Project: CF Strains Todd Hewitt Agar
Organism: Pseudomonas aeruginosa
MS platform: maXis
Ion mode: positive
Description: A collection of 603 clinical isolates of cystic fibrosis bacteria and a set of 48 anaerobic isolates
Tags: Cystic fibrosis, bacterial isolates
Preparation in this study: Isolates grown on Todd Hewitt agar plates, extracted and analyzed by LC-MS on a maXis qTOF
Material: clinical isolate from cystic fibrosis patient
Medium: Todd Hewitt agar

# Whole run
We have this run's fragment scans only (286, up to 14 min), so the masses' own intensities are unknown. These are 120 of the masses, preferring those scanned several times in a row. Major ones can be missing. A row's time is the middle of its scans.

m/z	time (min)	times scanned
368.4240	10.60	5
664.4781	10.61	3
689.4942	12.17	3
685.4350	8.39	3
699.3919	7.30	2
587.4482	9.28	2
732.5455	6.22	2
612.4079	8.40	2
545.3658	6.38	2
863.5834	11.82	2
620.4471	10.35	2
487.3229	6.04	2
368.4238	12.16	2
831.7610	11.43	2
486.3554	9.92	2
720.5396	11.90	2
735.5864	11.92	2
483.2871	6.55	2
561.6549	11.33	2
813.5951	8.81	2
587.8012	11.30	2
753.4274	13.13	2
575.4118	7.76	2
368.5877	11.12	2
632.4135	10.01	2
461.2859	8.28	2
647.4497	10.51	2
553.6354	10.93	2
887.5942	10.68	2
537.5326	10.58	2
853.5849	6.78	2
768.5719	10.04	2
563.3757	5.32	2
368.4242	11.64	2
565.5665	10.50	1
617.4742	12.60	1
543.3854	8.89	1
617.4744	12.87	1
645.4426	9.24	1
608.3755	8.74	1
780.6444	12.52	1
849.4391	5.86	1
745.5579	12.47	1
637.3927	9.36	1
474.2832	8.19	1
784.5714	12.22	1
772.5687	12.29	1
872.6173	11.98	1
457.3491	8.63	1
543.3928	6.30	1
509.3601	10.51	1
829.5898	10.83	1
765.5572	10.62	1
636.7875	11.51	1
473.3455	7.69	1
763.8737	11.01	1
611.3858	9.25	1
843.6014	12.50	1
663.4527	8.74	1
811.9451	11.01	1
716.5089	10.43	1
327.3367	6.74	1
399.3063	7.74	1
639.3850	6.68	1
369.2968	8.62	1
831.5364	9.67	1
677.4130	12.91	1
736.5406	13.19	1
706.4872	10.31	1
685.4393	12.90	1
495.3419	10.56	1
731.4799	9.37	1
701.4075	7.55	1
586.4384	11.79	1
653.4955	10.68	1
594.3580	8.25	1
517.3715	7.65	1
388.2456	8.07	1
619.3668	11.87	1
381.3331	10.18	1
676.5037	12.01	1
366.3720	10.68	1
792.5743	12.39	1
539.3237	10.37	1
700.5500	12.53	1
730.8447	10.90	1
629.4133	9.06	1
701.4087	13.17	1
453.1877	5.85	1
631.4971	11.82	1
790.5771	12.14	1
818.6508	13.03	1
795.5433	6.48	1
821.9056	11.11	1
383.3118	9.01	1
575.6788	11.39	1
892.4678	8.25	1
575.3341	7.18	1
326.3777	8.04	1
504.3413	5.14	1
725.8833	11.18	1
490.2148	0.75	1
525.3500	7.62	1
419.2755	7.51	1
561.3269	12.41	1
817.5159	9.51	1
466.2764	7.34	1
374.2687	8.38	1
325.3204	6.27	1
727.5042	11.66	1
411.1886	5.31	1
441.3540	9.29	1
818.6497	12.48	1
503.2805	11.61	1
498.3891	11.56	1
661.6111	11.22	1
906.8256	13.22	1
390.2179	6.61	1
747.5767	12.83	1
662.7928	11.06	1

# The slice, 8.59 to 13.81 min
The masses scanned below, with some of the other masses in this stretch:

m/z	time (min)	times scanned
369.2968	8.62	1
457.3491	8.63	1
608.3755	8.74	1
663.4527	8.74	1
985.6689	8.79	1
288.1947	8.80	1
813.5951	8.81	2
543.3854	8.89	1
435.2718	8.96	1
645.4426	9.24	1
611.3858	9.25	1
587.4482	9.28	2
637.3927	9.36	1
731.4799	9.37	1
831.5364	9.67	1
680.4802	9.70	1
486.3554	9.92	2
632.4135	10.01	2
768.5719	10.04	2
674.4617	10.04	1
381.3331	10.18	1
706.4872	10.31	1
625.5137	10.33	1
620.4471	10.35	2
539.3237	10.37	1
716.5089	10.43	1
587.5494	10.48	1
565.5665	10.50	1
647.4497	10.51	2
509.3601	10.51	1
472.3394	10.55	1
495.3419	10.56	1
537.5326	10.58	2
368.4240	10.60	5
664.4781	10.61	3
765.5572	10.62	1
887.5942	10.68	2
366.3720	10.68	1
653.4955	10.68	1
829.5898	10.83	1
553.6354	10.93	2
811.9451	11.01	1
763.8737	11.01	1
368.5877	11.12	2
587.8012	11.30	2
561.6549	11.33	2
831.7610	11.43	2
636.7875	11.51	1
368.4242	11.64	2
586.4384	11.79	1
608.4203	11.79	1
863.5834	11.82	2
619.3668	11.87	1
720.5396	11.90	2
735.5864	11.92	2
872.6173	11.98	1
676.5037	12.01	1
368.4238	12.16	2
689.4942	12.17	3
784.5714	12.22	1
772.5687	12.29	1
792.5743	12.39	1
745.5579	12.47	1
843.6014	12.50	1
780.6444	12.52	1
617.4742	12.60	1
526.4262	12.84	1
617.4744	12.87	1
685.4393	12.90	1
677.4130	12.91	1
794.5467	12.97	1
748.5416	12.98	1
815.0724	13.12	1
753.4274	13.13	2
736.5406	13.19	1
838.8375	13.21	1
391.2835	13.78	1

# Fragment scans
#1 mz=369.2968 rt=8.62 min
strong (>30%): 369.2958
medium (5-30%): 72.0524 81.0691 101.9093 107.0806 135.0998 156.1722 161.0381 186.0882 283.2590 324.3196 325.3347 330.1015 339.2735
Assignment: By mass alone: 135.0998 C6H15O3+, 107.0806 C3H11N2O2+.

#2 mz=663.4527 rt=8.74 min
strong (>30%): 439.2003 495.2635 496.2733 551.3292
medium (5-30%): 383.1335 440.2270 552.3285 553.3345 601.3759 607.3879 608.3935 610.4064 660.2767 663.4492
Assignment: Tentatively Tris(2,4-di-tert-butylphenyl)phosphate, CC(C)(C)c1ccc(OP(=O)(Oc2ccc(C(C)(C)C)cc2C(C)(C)C)Oc2ccc(C(C)(C)C)cc2C(C)(C)C)c(C(C)(C)C)c1 (C42H63O4P, [M+H]+). Likely class: Organic phosphoric acids and derivatives.
Chance of each structure for C42H63O4P [M+H]+:
  Tris(2,4-di-tert-butylphenyl)phosphate, CC(C)(C)c1ccc(OP(=O)(Oc2ccc(C(C)(C)C)cc2C(C)(C)C)Oc2ccc(C(C)(C)C)cc2C(C)(C)C)c(C(C)(C)C)c1 (0.52)
  tris(2,6-ditert-butylphenyl) phosphate, CC(C)(C)c1cccc(C(C)(C)C)c1OP(=O)(Oc1c(C(C)(C)C)cccc1C(C)(C)C)Oc1c(C(C)(C)C)cccc1C(C)(C)C (0.09)
  tris(2,3-ditert-butylphenyl) phosphate, CC(C)(C)c1cccc(OP(=O)(Oc2cccc(C(C)(C)C)c2C(C)(C)C)Oc2cccc(C(C)(C)C)c2C(C)(C)C)c1C(C)(C)C (0.04)
  tris(2,5-ditert-butylphenyl) phosphate, CC(C)(C)c1ccc(C(C)(C)C)c(OP(=O)(Oc2cc(C(C)(C)C)ccc2C(C)(C)C)Oc2cc(C(C)(C)C)ccc2C(C)(C)C)c1 (0.04)
  not listed (0.31)
Annotated peaks:
  663.4492 precursor
  607.3879 C38H56O4P+
  601.3759 C39H54O3P+
  551.3292 C34H48O4P+
  495.2635 C30H40O4P+
  439.2003 C26H32O4P+

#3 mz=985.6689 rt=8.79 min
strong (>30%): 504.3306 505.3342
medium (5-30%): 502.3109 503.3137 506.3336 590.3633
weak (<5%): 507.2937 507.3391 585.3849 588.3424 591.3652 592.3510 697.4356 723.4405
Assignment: Ion formula probably C54H94N2NaO12+.

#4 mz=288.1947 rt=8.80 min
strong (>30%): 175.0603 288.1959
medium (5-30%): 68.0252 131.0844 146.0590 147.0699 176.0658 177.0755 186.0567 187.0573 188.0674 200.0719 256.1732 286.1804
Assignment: Composition C18H26NO2+; not identified further.

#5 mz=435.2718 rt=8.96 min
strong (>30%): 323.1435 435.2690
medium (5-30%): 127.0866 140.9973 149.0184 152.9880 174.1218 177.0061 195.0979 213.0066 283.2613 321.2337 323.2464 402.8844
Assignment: By mass alone: 174.1218 C7H16N3O2+.

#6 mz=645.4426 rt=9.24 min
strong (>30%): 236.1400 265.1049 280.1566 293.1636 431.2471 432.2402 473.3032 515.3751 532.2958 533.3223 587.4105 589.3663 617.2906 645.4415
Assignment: Ion formula probably C42H62O3P+. Another ion of the same compound would help confirm this.

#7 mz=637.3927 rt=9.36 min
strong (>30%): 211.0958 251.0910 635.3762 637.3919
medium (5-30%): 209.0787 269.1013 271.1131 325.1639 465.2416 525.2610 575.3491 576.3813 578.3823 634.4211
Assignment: Ion formula probably C35H57O10+.
Annotated peaks:
  637.3919 precursor
  325.1639 C17H25O6+
  271.1131 C20H15O+
  269.1013 C13H17O6+
  251.0910 C13H15O5+
  211.0958 C11H15O4+
  209.0787 C11H13O4+

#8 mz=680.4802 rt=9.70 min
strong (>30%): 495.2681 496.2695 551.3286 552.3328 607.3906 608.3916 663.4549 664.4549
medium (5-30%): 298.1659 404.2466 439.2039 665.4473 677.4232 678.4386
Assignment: Likely Tris(2,4-di-tert-butylphenyl)phosphate, CC(C)(C)c1ccc(OP(=O)(Oc2ccc(C(C)(C)C)cc2C(C)(C)C)Oc2ccc(C(C)(C)C)cc2C(C)(C)C)c(C(C)(C)C)c1 or a close isomer (C42H63O4P, [M+NH4]+). Likely class: Organic phosphoric acids and derivatives.
Chance of each structure for C42H63O4P [M+NH4]+:
  Tris(2,4-di-tert-butylphenyl)phosphate, CC(C)(C)c1ccc(OP(=O)(Oc2ccc(C(C)(C)C)cc2C(C)(C)C)Oc2ccc(C(C)(C)C)cc2C(C)(C)C)c(C(C)(C)C)c1 (0.39)
  not listed (0.61)
Annotated peaks:
  663.4549 C42H64O4P+
  607.3906 C38H56O4P+
  551.3286 C34H48O4P+
  495.2681 C30H40O4P+
  439.2039 C26H32O4P+

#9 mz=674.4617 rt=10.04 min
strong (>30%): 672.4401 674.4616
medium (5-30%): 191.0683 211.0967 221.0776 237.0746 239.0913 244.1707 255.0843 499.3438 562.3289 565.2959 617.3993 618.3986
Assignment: Precursor loses C4H8 to 618.3986.

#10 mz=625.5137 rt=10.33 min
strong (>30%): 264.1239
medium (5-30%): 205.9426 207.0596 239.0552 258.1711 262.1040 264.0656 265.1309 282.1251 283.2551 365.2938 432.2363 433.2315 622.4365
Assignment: Not annotated.

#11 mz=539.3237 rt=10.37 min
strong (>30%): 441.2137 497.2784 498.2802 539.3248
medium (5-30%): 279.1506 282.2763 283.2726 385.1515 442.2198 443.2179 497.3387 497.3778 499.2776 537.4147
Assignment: Ion C31H49NaO4P+, likely [M+Na]+ of C31H49O4P; structure open. Likely class: Organic phosphoric acids and derivatives. Another ion of the same compound would help confirm this.
Annotated peaks:
  539.3248 precursor
  497.2784 C28H43NaO4P+
  441.2137 C24H35NaO4P+
  385.1515 C20H27NaO4P+

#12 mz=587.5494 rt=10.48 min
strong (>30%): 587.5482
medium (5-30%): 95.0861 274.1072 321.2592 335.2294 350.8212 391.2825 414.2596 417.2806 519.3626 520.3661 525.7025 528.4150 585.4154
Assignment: Ion formula probably C36H72N2NaO2+. Another ion of the same compound would help confirm this.

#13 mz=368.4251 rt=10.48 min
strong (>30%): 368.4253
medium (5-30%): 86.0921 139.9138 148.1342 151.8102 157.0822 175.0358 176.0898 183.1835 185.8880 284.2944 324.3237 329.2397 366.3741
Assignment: Ion formula probably C25H54N+.

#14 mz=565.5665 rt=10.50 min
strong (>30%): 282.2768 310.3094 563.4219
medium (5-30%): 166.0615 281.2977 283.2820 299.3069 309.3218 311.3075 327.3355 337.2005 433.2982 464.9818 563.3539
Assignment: Ion formula probably C36H73N2O2+. Much of the strong signal is not assigned to this ion.

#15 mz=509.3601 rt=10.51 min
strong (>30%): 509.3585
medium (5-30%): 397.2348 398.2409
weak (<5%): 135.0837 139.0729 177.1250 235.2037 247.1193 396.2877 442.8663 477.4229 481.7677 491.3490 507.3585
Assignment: Candidate ion formulas, none certain: C28H49N2O6+, score 0.40. Precursor loses H2O to 491.3490.

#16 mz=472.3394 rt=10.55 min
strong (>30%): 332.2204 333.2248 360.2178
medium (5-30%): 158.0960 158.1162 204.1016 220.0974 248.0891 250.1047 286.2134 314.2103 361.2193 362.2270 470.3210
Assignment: By mass alone: 158.0960 C11H12N+.

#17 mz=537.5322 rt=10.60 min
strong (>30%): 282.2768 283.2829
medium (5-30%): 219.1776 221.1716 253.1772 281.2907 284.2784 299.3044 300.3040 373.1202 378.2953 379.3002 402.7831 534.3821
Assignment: Ion formula probably C34H69N2O2+.
Chance of each structure for C34H68N2O2 [M+H]+:
  N-[2-(hexadecanoylamino)ethyl]hexadecanamide, CCCCCCCCCCCCCCCC(=O)NCCNC(=O)CCCCCCCCCCCCCCC (0.20)
  not listed (0.80)
Annotated peaks:
  299.3044 C18H39N2O+
  282.2768 C18H36NO+

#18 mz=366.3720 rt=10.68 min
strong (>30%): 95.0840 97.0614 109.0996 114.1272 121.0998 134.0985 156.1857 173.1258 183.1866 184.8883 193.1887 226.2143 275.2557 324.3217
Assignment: Ion formula probably C24H48NO+. Much of the strong signal is not assigned to this ion.

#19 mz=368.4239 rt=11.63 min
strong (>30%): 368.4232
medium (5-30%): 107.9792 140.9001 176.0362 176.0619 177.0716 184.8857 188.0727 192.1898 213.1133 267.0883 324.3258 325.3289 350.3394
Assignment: Composition C25H54N+; not identified further. This scan alone may not settle the call.

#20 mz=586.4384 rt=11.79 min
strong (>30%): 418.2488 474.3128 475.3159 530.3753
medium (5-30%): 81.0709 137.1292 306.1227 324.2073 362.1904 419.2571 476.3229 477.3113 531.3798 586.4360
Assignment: Ion C36H61NO3P+, likely [M+H]+ of C36H60NO3P; structure open. Likely class: Benzene and substituted derivatives.
Chance of each structure for C36H60NO3P [M+H]+:
  CCCCN(CCCC)P(=O)(Oc1ccc(C(C)(C)C)cc1C(C)(C)C)Oc1ccc(C(C)(C)C)cc1C(C)(C)C (in silico) (0.11)
  CC(C)(C)c1cc(C(C)(C)C)c(OP(N)(=O)Oc2c(C(C)(C)C)cc(C(C)(C)C)cc2C(C)(C)C)c(C(C)(C)C)c1 (in silico) (0.03)
  not listed (0.86)
Annotated peaks:
  586.4360 precursor
  530.3753 C32H53NO3P+
  474.3128 C28H45NO3P+
  418.2488 C24H37NO3P+
  306.1227 C16H21NO3P+
  81.0709 C6H9+

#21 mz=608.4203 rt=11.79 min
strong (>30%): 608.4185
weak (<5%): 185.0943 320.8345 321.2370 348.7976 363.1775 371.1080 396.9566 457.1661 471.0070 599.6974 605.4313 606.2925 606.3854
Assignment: Elutes with scan 20, and the two masses fit one molecule, C36H60NO3P, as [M+H]+ there and [M+Na]+ here. So this ion is probably C36H60NNaO3P+.

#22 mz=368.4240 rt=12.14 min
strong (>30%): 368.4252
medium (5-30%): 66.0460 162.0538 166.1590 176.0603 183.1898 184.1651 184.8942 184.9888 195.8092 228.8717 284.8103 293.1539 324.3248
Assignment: Ion formula probably C25H54N+. This scan alone may not settle the call.

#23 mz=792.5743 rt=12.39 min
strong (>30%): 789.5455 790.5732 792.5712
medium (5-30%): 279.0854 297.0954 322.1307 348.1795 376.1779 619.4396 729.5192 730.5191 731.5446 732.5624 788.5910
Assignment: Ion formula probably C42H83NO10P+.

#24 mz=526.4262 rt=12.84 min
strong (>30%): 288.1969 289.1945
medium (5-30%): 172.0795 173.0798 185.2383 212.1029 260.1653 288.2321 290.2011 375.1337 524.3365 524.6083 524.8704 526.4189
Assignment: Ion formula probably C34H56NO3+.
Annotated peaks:
  526.4189 precursor
  289.1945 C22H25+
  288.2321 C19H30NO+
  288.1969 C18H26NO2+
  260.1653 C16H22NO2+

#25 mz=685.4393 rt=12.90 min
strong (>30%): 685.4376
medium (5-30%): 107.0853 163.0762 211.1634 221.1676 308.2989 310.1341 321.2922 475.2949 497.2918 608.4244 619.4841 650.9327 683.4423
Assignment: Ion formula probably C42H63NaO4P+. Another ion of the same compound would help confirm this.

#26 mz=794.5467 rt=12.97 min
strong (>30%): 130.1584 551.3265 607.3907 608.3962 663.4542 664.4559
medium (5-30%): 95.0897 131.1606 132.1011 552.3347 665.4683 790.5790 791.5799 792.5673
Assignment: By mass alone: 130.1584 C8H20N+.

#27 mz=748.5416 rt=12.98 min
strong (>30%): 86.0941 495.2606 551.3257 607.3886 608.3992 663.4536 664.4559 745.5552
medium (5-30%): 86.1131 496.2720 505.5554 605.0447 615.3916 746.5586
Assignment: Unknown.

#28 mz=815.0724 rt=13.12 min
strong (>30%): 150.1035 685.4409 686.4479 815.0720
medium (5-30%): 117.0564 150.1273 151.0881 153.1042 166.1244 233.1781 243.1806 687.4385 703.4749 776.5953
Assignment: By mass alone: 150.1273 C10H16N+.

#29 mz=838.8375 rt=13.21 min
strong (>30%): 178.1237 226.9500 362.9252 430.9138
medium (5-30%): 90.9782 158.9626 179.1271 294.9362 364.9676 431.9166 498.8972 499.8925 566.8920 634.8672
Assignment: Likely salt cluster ion. This scan alone may not settle the call.

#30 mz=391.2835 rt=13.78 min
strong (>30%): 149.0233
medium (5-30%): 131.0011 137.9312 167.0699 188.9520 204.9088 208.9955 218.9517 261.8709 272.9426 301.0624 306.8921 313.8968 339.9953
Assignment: Ion formula probably C24H39O4+. Much of the strong signal is not assigned to this ion.

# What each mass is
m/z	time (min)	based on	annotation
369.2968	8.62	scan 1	unlabelled
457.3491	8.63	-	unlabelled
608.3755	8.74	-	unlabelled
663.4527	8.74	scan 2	tentatively Tris(2,4-di-tert-butylphenyl)phosphate, C42H63O4P [M+H]+, usually a lab contaminant
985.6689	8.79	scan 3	tentatively C54H94N2NaO12+
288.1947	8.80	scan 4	probably C18H26NO2+
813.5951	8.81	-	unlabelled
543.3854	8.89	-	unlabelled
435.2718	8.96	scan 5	unlabelled
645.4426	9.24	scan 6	tentatively C42H62O3P+
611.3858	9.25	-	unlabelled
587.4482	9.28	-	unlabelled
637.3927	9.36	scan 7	tentatively C35H57O10+
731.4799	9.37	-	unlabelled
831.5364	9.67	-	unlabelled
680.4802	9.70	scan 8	likely Tris(2,4-di-tert-butylphenyl)phosphate or an isomer, C42H63O4P [M+NH4]+, usually a lab contaminant
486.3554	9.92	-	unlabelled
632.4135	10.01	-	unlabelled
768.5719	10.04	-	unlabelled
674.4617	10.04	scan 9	unlabelled
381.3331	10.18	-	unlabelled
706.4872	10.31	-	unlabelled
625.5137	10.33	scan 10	unlabelled
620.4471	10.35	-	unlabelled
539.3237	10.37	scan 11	probably C31H49O4P [M+Na]+
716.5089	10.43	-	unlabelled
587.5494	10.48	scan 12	tentatively C36H72N2NaO2+
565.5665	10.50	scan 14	tentatively C36H73N2O2+ (the spectrum may be mixed)
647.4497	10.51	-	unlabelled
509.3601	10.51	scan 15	unlabelled
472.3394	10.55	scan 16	unlabelled
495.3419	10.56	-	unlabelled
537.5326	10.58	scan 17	tentatively C34H69N2O2+
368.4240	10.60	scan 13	tentatively C25H54N+
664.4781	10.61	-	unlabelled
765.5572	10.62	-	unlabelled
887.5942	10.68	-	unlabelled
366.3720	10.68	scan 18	tentatively C24H48NO+ (the spectrum may be mixed)
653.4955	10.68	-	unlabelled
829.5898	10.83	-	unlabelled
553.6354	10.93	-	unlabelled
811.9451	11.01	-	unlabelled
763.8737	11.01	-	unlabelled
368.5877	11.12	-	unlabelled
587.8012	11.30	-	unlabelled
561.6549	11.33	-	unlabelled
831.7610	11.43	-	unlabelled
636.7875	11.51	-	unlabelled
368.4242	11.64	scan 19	probably C25H54N+
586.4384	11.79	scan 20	probably C36H60NO3P [M+H]+
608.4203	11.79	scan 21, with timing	probably [M+Na]+ of the molecule that gives 586.4384 (C36H60NO3P)
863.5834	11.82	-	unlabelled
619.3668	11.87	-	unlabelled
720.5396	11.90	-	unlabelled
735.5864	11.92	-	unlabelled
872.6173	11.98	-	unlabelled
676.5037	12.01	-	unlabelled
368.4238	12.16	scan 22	tentatively C25H54N+
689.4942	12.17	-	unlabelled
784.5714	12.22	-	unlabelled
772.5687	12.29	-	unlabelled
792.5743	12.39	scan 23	tentatively C42H83NO10P+
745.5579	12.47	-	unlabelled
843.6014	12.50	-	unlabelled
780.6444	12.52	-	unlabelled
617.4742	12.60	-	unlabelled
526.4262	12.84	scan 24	tentatively C34H56NO3+
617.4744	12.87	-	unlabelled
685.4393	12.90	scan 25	tentatively C42H63NaO4P+
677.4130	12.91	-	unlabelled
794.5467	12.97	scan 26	unlabelled
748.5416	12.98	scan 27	unlabelled
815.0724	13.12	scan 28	unlabelled
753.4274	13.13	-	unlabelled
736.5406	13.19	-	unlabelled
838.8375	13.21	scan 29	probably a salt cluster ion
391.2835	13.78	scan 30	tentatively C24H39O4+ (the spectrum may be mixed)

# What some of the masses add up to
- At 11.79 min, 2 masses probably come from one molecule, C36H60NO3P: 586.4384 [M+H]+ and 608.4203 [M+Na]+.